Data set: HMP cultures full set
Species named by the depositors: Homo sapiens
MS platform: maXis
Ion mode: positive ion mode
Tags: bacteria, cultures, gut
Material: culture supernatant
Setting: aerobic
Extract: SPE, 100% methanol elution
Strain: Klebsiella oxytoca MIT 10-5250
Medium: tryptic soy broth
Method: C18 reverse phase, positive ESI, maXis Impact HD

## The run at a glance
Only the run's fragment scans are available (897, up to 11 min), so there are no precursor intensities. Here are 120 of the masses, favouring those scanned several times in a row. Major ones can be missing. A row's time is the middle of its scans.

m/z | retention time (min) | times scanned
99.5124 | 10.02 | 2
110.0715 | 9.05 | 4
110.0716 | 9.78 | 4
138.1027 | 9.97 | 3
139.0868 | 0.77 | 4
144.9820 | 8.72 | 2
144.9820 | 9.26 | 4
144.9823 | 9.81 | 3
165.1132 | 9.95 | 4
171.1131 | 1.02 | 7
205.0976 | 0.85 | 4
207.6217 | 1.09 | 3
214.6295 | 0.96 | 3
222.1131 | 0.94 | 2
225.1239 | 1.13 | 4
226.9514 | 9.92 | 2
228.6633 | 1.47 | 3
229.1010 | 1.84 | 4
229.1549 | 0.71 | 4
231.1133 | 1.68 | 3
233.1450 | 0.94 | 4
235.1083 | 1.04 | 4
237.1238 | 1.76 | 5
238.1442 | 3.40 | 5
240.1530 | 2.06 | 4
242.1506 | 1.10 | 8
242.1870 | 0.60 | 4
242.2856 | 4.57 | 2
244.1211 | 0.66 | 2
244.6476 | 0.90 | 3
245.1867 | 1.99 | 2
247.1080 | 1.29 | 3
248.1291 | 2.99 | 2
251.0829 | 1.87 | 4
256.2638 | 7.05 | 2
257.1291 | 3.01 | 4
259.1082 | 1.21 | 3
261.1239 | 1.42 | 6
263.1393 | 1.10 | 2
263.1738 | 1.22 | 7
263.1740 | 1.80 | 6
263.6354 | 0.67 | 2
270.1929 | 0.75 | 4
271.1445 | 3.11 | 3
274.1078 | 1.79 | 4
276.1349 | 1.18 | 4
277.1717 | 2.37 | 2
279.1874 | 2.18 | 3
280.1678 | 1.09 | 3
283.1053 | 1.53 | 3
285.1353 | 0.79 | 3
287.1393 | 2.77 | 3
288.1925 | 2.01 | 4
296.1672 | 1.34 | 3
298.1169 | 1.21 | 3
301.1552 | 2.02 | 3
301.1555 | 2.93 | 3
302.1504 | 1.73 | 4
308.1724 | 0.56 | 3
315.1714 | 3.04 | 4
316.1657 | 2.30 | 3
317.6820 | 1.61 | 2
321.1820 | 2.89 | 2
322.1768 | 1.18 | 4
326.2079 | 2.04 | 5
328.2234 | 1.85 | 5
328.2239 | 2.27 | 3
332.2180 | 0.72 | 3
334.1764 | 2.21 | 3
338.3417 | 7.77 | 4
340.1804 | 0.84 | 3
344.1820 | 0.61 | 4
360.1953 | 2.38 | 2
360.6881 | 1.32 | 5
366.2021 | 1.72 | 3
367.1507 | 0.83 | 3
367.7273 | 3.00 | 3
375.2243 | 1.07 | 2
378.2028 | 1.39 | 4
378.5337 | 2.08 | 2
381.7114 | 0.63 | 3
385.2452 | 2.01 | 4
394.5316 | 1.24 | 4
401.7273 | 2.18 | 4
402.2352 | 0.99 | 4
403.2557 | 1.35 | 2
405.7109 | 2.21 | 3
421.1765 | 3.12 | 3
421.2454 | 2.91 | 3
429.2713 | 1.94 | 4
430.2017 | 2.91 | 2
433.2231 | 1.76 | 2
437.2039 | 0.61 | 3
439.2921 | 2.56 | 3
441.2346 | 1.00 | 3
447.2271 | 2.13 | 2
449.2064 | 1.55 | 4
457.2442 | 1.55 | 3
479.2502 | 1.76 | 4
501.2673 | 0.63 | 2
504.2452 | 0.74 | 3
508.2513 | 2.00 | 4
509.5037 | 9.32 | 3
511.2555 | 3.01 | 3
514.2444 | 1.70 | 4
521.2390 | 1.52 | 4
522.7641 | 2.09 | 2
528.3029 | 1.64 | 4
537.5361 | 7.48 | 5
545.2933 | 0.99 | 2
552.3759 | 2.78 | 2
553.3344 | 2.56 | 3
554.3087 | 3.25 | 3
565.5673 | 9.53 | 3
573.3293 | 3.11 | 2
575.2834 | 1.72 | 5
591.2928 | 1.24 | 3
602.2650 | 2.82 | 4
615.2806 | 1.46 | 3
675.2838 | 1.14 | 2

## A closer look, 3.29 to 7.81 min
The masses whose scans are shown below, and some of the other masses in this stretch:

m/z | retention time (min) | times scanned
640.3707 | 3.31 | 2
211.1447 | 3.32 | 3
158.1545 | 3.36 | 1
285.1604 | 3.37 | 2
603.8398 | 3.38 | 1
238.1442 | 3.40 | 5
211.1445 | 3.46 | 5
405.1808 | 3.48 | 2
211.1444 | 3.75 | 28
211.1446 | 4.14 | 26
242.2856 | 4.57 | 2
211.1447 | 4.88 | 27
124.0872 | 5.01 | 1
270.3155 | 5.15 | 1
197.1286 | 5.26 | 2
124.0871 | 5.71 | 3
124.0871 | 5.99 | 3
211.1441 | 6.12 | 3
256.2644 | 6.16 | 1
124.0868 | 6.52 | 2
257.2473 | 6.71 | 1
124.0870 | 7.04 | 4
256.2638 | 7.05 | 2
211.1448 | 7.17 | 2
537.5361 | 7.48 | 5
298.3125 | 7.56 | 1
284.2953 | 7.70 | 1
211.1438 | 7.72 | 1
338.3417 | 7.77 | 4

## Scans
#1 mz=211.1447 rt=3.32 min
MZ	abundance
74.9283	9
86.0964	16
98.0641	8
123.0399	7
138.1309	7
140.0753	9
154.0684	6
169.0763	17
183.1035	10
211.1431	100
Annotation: Composition C11H19N2O2+; not identified further. This scan alone may not settle the call.

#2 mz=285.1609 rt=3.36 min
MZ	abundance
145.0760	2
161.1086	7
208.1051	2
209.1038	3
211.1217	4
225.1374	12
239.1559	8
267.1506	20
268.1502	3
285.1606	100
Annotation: Composition C17H21N2O2+; not identified further. This scan alone may not settle the call.

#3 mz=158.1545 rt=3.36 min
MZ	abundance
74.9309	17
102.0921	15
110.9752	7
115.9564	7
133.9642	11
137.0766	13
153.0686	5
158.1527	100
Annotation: Ion formula probably C9H20NO+. This scan alone may not settle the call.

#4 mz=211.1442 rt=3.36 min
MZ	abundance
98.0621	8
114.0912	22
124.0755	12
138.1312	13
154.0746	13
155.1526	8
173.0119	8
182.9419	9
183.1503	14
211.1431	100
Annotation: Tentatively Cyclo(proline-leucine), CC(C)CC1NC(=O)C2CCCN2C1=O or a related isomer (C11H18N2O2, [M+H]+).

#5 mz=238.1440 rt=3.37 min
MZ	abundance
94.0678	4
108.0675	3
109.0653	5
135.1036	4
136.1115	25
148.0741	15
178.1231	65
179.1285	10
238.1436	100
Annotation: C13H20NO3+; most likely C13H19NO3 as [M+H]+. No structure assigned.
Peaks:
- 238.1436: precursor
- 178.1231: C11H16NO+ loss of C2H4O2
- 148.0741: C9H10NO+ loss of C4H10O2
- 136.1115: C9H14N+
- 109.0653: C7H9O+

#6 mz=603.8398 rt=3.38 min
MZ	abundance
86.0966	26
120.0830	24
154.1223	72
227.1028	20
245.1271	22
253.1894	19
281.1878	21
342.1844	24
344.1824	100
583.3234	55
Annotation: Small ions: 86.0966 C5H12N+.

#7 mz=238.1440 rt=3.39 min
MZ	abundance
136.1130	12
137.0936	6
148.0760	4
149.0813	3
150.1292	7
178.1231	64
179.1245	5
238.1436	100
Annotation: C13H20NO3+; most likely C13H19NO3 as [M+H]+. No structure assigned. This scan alone may not settle the call.
Peaks:
- 238.1436: precursor
- 178.1231: C11H16NO+ loss of C2H4O2
- 148.0760: C9H10NO+ loss of C4H10O2

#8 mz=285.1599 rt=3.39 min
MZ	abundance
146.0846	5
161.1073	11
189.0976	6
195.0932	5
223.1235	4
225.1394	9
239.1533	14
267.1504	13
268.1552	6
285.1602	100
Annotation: C17H21N2O2+; most likely C17H20N2O2 as [M+H]+. No structure assigned.

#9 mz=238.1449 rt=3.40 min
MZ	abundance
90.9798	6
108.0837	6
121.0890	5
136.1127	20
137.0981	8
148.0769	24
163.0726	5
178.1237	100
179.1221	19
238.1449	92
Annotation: Composition C13H20NO3+; not identified further. This scan alone may not settle the call.

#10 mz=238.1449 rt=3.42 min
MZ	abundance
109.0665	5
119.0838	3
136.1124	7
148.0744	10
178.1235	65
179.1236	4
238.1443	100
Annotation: C13H20NO3+; most likely C13H19NO3 as [M+H]+. No structure assigned.
Peaks:
- 238.1443: precursor
- 178.1235: C11H16NO+ loss of C2H4O2
- 148.0744: C9H10NO+ loss of C4H10O2
- 136.1124: C9H14N+

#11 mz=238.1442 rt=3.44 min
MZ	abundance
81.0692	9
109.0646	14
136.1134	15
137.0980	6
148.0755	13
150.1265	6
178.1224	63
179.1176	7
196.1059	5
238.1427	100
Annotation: C13H20NO3+; most likely C13H19NO3 as [M+H]+. No structure assigned. This scan alone may not settle the call.
Peaks:
- 238.1427: precursor
- 178.1224: C11H16NO+ loss of C2H4O2
- 150.1265: C10H16N+ loss of C3H4O3
- 148.0755: C9H10NO+ loss of C4H10O2
- 109.0646: C7H9O+
- 81.0692: C6H9+

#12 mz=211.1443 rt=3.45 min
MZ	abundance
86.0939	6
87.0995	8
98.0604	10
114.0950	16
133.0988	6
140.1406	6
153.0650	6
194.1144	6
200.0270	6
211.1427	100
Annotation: C11H19N2O2+; most likely C11H18N2O2 as [M+H]+. No structure assigned.

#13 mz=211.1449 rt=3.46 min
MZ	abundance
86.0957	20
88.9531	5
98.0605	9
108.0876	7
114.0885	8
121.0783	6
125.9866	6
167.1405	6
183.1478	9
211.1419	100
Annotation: Tentatively Cyclo(proline-leucine), CC(C)CC1NC(=O)C2CCCN2C1=O or a related isomer (C11H18N2O2, [M+H]+).

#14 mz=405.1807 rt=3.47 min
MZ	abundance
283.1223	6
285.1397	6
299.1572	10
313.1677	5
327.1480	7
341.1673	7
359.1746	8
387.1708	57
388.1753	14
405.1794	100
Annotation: C24H25N2O4+; most likely C24H24N2O4 as [M+H]+. No structure assigned. This scan alone may not settle the call.
Peaks:
- 405.1794: precursor
- 387.1708: C24H23N2O3+ loss of H2O
- 359.1746: C23H23N2O2+ loss of CH2O2
- 327.1480: C22H19N2O+ loss of C2H6O3
- 313.1677: C22H21N2+ loss of C2H4O4
- 285.1397: C20H17N2+
- 283.1223: C20H15N2+

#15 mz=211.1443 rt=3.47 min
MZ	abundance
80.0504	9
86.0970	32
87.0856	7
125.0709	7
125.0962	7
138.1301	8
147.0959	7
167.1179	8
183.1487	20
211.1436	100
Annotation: Tentatively Cyclo(proline-leucine), CC(C)CC1NC(=O)C2CCCN2C1=O or a related isomer (C11H18N2O2, [M+H]+). Likely class: Carboxylic acids and derivatives.
Peaks:
- 211.1436: precursor
- 183.1487: C10H19N2O+ loss of CO
- 167.1179: C9H15N2O+ loss of C2H4O
- 125.0962: C8H13O+ loss of C3H6N2O
- 125.0709: C6H9N2O+ loss of C5H10O
- 86.0970: C5H12N+
- 80.0504: C5H6N+

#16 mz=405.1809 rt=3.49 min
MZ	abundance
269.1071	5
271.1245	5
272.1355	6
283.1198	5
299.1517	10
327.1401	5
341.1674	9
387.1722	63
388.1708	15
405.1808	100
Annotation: Ion formula probably C24H25N2O4+.
Peaks:
- 405.1808: precursor
- 387.1722: C24H23N2O3+ loss of H2O
- 299.1517: C21H19N2+
- 269.1071: C19H13N2+

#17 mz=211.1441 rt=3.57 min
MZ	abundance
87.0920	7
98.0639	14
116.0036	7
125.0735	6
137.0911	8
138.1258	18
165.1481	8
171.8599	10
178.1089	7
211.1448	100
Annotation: Composition C11H19N2O2+; not identified further.

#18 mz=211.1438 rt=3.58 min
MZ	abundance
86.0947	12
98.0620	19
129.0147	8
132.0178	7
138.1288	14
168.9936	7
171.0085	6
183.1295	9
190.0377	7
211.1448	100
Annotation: C11H19N2O2+; most likely C11H18N2O2 as [M+H]+. No structure assigned.

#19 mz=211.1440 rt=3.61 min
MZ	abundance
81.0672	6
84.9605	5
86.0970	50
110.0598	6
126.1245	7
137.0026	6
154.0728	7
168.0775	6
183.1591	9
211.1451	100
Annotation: C11H19N2O2+; most likely C11H18N2O2 as [M+H]+. No structure assigned.
Peaks:
- 211.1451: precursor
- 154.0728: C7H10N2O2+•
- 110.0598: C6H8NO+
- 86.0970: C5H12N+

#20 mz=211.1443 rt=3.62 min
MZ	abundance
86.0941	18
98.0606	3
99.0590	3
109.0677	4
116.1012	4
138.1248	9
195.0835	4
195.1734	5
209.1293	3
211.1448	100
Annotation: Composition C11H19N2O2+; not identified further. This scan alone may not settle the call.

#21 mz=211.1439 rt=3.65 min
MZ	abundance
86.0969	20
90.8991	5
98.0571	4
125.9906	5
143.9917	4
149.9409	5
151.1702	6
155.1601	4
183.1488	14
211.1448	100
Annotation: C11H19N2O2+; most likely C11H18N2O2 as [M+H]+. No structure assigned.

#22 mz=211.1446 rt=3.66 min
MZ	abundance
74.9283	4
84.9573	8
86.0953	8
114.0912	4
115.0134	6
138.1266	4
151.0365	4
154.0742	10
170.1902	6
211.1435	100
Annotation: Tentatively Cyclo(proline-leucine), CC(C)CC1NC(=O)C2CCCN2C1=O or a related isomer (C11H18N2O2, [M+H]+).

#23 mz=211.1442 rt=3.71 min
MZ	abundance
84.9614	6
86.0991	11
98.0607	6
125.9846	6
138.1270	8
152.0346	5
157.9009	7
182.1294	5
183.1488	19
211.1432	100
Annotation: Tentatively Cyclo(proline-leucine), CC(C)CC1NC(=O)C2CCCN2C1=O or a related isomer (C11H18N2O2, [M+H]+).

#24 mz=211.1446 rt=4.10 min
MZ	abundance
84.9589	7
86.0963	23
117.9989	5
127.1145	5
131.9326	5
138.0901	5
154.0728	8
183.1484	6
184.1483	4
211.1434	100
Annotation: C11H19N2O2+; most likely C11H18N2O2 as [M+H]+. No structure assigned.

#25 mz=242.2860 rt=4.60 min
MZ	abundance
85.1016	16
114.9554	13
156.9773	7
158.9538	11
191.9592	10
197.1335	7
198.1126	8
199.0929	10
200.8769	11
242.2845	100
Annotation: Composition C16H36N+; not identified further. This scan alone may not settle the call.

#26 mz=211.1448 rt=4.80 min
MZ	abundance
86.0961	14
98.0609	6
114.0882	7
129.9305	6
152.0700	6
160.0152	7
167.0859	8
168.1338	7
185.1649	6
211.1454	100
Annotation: Neutral losses: C3H9N to 152.0700. Small ions: 98.0609 C5H8NO+, 86.0961 C5H12N+.

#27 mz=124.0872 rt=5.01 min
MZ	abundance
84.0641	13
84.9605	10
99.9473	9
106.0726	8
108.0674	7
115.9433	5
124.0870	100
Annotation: Ion formula probably C6H10N3+.

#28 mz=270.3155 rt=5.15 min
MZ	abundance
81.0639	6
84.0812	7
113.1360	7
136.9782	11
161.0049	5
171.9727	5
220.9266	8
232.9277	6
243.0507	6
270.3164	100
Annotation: Ion formula probably C18H40N+.

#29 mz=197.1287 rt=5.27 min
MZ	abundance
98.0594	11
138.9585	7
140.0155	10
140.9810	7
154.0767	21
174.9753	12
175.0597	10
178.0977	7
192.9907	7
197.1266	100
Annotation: Ion formula probably C10H17N2O2+. This scan alone may not settle the call.

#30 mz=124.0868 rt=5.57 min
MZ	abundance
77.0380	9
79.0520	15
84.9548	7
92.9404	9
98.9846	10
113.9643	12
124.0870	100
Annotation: Ion formula probably C6H10N3+.

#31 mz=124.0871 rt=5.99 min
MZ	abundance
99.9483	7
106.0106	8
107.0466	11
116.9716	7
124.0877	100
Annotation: Composition C6H10N3+; not identified further. This scan alone may not settle the call.

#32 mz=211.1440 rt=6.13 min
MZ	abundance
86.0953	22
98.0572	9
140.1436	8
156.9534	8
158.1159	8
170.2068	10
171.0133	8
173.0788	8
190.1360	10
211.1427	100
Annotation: C11H19N2O2+; most likely C11H18N2O2 as [M+H]+. No structure assigned.

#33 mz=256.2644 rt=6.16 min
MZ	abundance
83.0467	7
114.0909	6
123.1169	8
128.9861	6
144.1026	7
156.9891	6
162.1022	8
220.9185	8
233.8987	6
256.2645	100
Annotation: Composition C16H34NO+; not identified further. This scan alone may not settle the call.

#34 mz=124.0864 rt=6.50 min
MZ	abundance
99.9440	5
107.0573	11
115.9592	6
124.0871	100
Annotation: Ion formula probably C6H10N3+.

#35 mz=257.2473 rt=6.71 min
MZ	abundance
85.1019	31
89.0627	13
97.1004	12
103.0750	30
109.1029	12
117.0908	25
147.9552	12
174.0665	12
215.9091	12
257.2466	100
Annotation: Composition C16H33O2+; not identified further.

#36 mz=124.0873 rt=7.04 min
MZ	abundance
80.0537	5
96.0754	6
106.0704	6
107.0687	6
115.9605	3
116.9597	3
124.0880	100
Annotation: Ion formula probably C6H10N3+. This scan alone may not settle the call.

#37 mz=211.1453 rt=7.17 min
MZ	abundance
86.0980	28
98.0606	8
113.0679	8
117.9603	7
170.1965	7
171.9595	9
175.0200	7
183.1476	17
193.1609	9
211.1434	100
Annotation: C11H19N2O2+; most likely C11H18N2O2 as [M+H]+. No structure assigned.

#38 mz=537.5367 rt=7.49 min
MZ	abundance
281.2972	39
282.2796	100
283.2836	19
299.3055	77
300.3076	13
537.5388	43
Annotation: Tentatively N-[2-(hexadecanoylamino)ethyl]hexadecanamide, CCCCCCCCCCCCCCCC(=O)NCCNC(=O)CCCCCCCCCCCCCCC or a related isomer (C34H68N2O2, [M+H]+). Likely class: Fatty Acyls. This scan alone may not settle the call.
Peaks:
- 537.5388: precursor
- 299.3055: C18H39N2O+
- 282.2796: C18H36NO+

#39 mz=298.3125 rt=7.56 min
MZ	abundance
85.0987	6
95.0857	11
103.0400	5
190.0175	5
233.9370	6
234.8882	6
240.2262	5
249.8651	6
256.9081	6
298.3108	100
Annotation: Composition C19H40NO+; not identified further. This scan alone may not settle the call.

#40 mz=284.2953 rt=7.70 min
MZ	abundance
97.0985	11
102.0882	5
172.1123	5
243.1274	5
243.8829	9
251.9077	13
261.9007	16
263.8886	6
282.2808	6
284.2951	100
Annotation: Ion formula probably C18H38NO+.

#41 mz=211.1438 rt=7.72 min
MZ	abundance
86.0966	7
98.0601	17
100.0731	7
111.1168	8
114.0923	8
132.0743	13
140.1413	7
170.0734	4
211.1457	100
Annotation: Small ions: 114.0923 C6H12NO+, 111.1168 C8H15+, 86.0966 C5H12N+.

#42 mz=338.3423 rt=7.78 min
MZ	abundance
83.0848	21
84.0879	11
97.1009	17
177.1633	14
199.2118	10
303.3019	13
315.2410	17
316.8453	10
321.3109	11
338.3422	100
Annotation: Ion formula probably C22H44NO+.

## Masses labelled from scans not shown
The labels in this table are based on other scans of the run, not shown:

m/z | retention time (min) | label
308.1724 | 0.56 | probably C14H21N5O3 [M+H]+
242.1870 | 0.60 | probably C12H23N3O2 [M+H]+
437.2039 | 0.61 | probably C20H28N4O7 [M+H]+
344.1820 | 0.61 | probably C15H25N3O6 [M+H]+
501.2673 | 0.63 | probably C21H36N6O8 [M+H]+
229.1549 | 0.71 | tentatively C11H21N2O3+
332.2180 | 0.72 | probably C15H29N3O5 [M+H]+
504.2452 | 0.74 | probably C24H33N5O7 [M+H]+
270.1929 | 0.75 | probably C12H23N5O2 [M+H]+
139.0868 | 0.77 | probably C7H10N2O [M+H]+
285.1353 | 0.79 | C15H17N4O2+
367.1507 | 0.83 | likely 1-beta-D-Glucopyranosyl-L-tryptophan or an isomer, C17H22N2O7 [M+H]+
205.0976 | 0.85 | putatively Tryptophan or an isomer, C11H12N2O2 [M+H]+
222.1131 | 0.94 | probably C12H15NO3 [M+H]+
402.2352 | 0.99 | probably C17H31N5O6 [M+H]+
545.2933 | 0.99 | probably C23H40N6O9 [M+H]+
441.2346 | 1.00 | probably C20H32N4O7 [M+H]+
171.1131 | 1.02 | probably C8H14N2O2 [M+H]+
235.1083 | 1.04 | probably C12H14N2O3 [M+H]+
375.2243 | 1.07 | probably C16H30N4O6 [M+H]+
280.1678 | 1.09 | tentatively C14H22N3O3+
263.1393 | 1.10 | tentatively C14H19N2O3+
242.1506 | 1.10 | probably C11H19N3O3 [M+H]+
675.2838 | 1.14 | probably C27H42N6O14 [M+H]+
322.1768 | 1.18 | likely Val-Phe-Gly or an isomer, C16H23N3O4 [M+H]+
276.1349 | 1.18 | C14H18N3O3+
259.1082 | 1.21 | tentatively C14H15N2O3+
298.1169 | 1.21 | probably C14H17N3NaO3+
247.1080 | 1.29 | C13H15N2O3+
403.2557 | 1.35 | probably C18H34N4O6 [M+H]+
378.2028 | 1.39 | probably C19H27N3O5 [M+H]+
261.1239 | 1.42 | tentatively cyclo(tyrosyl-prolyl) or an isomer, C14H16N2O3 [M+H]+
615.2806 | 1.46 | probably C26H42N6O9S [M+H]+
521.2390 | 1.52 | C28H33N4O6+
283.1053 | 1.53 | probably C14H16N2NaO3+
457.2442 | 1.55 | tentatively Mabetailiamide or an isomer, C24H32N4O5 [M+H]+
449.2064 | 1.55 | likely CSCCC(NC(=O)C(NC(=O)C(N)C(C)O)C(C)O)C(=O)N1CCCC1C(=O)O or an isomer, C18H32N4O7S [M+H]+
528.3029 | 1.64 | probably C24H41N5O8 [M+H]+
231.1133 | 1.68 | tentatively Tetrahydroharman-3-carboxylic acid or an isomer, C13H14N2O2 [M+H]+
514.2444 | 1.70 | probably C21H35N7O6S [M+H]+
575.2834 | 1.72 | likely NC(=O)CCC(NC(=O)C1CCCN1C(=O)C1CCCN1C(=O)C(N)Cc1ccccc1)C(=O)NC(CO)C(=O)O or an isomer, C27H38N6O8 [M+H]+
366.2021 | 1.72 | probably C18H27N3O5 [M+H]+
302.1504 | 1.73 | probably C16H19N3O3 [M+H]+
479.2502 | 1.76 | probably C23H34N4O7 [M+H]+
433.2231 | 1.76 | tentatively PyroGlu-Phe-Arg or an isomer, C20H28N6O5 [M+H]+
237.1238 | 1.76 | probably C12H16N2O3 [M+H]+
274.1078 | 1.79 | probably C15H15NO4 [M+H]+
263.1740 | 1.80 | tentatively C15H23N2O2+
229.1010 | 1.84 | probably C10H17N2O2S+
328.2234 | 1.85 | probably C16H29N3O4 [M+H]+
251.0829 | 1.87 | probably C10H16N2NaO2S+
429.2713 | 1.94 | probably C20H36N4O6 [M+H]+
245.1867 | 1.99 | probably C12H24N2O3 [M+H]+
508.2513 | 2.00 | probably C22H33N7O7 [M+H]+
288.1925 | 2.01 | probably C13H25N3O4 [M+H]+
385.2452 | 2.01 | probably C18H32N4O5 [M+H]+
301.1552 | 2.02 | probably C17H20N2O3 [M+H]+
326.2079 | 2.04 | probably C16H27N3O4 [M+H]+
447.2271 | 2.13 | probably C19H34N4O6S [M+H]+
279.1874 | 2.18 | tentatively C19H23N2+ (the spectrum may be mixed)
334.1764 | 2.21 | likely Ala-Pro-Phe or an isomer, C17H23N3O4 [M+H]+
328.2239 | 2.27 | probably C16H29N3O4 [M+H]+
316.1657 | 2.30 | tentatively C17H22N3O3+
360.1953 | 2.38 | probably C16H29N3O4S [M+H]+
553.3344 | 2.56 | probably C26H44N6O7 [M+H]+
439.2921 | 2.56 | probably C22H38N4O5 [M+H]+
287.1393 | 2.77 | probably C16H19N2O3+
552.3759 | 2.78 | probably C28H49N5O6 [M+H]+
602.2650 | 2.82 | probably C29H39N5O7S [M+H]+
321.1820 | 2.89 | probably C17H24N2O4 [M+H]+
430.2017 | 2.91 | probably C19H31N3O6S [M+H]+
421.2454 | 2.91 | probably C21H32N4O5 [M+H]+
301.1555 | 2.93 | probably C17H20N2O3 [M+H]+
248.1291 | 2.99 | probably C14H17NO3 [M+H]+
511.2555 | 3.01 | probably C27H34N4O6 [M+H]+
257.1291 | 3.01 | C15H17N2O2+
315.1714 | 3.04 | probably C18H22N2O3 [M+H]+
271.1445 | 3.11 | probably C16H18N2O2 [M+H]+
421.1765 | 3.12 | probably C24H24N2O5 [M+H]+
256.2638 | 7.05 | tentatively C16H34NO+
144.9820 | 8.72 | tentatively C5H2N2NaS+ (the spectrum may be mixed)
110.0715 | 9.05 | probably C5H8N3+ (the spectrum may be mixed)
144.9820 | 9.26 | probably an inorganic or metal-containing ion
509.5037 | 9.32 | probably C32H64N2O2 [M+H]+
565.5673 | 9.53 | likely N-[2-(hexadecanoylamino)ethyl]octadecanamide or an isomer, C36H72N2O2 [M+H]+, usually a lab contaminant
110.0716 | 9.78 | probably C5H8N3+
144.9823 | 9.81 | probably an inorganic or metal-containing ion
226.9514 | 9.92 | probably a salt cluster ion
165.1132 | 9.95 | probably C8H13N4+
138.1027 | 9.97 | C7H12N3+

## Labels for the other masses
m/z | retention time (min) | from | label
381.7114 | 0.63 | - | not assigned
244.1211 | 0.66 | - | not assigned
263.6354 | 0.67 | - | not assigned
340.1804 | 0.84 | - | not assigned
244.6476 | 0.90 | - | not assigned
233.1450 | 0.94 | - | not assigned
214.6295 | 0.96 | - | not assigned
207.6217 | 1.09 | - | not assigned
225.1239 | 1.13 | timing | probably [M+H-NH3]+ of the molecule that gives 242.1506 (C11H19N3O3)
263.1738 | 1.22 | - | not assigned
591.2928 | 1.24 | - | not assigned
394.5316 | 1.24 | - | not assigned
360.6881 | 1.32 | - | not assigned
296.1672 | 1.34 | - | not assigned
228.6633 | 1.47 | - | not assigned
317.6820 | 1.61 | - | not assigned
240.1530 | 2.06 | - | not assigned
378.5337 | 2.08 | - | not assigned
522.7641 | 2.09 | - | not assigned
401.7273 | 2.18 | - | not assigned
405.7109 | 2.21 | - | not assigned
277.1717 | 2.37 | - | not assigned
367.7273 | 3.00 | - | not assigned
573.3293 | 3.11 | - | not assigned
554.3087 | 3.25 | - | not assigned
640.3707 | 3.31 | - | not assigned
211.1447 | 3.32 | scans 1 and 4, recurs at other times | tentatively Cyclo(proline-leucine) or an isomer, C11H18N2O2 [M+H]+ (perhaps background, or a peak's tail)
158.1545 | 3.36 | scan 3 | tentatively C9H20NO+
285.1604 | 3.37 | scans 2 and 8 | probably C17H20N2O2 [M+H]+
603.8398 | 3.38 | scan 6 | not assigned
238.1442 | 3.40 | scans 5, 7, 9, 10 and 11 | probably C13H19NO3 [M+H]+
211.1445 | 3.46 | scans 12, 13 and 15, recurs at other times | tentatively Cyclo(proline-leucine) or an isomer, C11H18N2O2 [M+H]+ (perhaps background, or a peak's tail)
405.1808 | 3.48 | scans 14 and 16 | probably C24H24N2O4 [M+H]+
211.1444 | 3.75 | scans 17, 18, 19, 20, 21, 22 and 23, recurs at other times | tentatively Cyclo(proline-leucine) or an isomer, C11H18N2O2 [M+H]+ (perhaps background, or a peak's tail)
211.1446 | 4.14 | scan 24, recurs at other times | probably C11H18N2O2 [M+H]+ (perhaps background, or a peak's tail)
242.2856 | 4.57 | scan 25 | probably C16H36N+
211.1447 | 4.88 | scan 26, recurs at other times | not assigned (perhaps background, or a peak's tail)
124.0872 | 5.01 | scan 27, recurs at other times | tentatively C6H10N3+ (perhaps background, or a peak's tail)
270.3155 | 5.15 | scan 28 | tentatively C18H40N+
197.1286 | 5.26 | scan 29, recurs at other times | tentatively C10H17N2O2+ (perhaps background, or a peak's tail)
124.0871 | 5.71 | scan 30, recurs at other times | tentatively C6H10N3+ (perhaps background, or a peak's tail)
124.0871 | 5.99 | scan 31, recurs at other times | probably C6H10N3+ (perhaps background, or a peak's tail)
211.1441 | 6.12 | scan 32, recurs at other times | probably C11H18N2O2 [M+H]+ (perhaps background, or a peak's tail)
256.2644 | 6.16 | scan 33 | probably C16H34NO+
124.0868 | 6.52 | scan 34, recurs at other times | tentatively C6H10N3+ (perhaps background, or a peak's tail)
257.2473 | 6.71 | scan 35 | probably C16H33O2+
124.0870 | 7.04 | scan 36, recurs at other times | tentatively C6H10N3+ (perhaps background, or a peak's tail)
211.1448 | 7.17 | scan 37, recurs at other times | probably C11H18N2O2 [M+H]+ (perhaps background, or a peak's tail)
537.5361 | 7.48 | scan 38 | tentatively N-[2-(hexadecanoylamino)ethyl]hexadecanamide or an isomer, C34H68N2O2 [M+H]+, usually a lab contaminant
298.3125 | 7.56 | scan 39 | probably C19H40NO+
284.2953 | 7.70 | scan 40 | tentatively C18H38NO+
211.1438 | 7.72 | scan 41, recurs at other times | not assigned (perhaps background, or a peak's tail)
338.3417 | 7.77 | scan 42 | tentatively C22H44NO+
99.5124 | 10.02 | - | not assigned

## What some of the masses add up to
- At 1.10 min, 2 masses probably come from one molecule, C11H19N3O3: 242.1506 [M+H]+ and 225.1239 [M+H-NH3]+.